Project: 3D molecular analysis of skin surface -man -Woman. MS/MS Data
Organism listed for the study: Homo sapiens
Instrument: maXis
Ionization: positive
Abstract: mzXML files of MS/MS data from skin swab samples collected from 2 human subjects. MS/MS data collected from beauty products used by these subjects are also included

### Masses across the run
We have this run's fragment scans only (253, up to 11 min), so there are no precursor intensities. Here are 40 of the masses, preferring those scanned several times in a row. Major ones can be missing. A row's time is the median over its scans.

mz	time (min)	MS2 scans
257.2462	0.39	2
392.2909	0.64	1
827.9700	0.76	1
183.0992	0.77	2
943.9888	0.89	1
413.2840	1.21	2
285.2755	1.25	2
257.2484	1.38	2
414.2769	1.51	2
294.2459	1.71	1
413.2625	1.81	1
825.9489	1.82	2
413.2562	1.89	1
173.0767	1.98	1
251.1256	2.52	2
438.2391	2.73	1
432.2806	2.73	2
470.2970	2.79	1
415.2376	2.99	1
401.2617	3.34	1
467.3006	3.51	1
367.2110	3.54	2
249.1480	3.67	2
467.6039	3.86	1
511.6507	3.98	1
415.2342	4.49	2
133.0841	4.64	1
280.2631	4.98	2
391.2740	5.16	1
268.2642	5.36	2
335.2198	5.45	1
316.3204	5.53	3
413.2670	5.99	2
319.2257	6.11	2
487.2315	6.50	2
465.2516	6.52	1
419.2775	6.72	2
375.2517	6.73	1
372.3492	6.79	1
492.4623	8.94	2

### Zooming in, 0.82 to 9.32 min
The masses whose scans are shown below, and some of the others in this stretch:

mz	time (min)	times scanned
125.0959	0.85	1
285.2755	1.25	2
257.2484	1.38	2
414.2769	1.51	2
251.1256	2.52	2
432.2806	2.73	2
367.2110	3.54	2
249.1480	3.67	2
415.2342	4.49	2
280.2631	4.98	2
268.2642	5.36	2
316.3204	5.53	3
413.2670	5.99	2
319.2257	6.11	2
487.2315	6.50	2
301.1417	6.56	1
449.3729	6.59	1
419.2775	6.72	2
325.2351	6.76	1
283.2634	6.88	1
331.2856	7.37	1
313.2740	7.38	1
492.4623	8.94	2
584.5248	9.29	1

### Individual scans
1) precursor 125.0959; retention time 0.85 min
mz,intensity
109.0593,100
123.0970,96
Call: Tentative composition C8H13O+. Another ion of the same compound would help confirm this. Much of the strong signal is not assigned to this ion.

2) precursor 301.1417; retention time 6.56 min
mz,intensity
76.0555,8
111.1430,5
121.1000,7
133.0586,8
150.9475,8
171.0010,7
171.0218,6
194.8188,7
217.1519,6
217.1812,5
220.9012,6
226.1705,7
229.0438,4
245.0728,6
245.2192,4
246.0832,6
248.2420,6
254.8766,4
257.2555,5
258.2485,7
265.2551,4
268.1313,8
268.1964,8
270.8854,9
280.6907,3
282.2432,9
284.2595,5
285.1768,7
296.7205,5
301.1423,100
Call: Tentative composition C16H22NaO4+.

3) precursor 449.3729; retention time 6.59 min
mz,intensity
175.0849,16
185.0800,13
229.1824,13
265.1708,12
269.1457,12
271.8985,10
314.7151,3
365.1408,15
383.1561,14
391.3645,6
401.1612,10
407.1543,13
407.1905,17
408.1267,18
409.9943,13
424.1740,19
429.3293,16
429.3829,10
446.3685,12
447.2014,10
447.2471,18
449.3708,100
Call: Tentative composition C25H50N2NaO3+. Another ion of the same compound would help confirm this.

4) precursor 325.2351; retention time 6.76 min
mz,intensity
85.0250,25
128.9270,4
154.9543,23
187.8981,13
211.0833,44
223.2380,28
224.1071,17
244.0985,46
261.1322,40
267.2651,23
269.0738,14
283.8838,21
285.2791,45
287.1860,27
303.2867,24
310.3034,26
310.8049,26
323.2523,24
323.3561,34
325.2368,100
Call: Composition C17H34NaO4+; not identified further. Another ion of the same compound would help confirm this. Much of the strong signal is not assigned to this ion.

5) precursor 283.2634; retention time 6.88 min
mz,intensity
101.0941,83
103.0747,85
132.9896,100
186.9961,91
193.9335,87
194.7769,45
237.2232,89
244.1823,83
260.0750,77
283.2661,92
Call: Tentative composition C18H35O2+. A better scan would help confirm this. Much of the strong signal is not assigned to this ion.

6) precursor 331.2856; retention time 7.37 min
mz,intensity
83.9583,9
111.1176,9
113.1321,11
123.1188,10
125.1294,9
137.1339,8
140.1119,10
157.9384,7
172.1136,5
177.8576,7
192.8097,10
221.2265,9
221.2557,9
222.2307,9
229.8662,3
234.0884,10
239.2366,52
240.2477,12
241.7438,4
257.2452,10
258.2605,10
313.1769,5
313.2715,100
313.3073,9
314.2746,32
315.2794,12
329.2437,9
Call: Ion C19H39O4+, likely [M+H]+ of C19H38O4; structure open. Confidence 0.82.
Peak formulas, by exact mass: m/z 313.2715 C19H37O3+ (loss of H2O); m/z 257.2452 C16H33O2+ (loss of C3H6O2); m/z 239.2366 C16H31O+ (loss of C3H8O3); m/z 221.2265 C16H29+; m/z 137.1339 C10H17+; m/z 113.1321 C8H17+; m/z 111.1176 C8H15+

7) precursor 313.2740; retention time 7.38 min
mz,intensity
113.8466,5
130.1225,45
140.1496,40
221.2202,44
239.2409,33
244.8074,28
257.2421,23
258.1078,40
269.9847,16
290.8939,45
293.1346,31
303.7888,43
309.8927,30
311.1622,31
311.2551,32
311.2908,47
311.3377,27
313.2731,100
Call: Composition C19H37O3+; not identified further. Another ion of the same compound would help confirm this. Much of the strong signal is not assigned to this ion.

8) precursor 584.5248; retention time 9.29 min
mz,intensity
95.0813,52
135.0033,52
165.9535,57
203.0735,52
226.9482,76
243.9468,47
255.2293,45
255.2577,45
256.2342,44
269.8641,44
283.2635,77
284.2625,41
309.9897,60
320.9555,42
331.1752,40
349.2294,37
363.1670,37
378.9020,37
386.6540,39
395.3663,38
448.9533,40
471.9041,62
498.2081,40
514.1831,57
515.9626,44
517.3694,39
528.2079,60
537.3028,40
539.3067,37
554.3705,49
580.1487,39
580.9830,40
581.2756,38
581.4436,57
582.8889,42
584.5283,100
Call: Tentative composition C35H70NO5+. Much of the strong signal is not assigned to this ion.

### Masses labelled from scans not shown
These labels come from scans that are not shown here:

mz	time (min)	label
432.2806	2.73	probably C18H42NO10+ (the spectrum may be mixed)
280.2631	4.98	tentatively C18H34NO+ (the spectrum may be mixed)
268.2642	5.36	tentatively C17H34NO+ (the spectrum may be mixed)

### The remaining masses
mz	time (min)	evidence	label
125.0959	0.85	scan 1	tentatively C8H13O+ (the spectrum may be mixed)
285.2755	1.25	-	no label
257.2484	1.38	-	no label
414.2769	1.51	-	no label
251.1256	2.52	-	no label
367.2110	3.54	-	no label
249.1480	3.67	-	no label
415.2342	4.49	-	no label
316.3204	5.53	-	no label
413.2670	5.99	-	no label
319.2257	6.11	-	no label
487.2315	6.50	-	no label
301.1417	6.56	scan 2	tentatively C16H22NaO4+
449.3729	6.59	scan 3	tentatively C25H50N2NaO3+
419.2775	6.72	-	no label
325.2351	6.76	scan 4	probably C17H34NaO4+ (the spectrum may be mixed)
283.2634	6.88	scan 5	tentatively C18H35O2+ (the spectrum may be mixed)
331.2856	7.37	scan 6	probably C19H38O4 [M+H]+
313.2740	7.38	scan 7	probably C19H37O3+ (the spectrum may be mixed)
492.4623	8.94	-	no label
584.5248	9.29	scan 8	tentatively C35H70NO5+ (the spectrum may be mixed)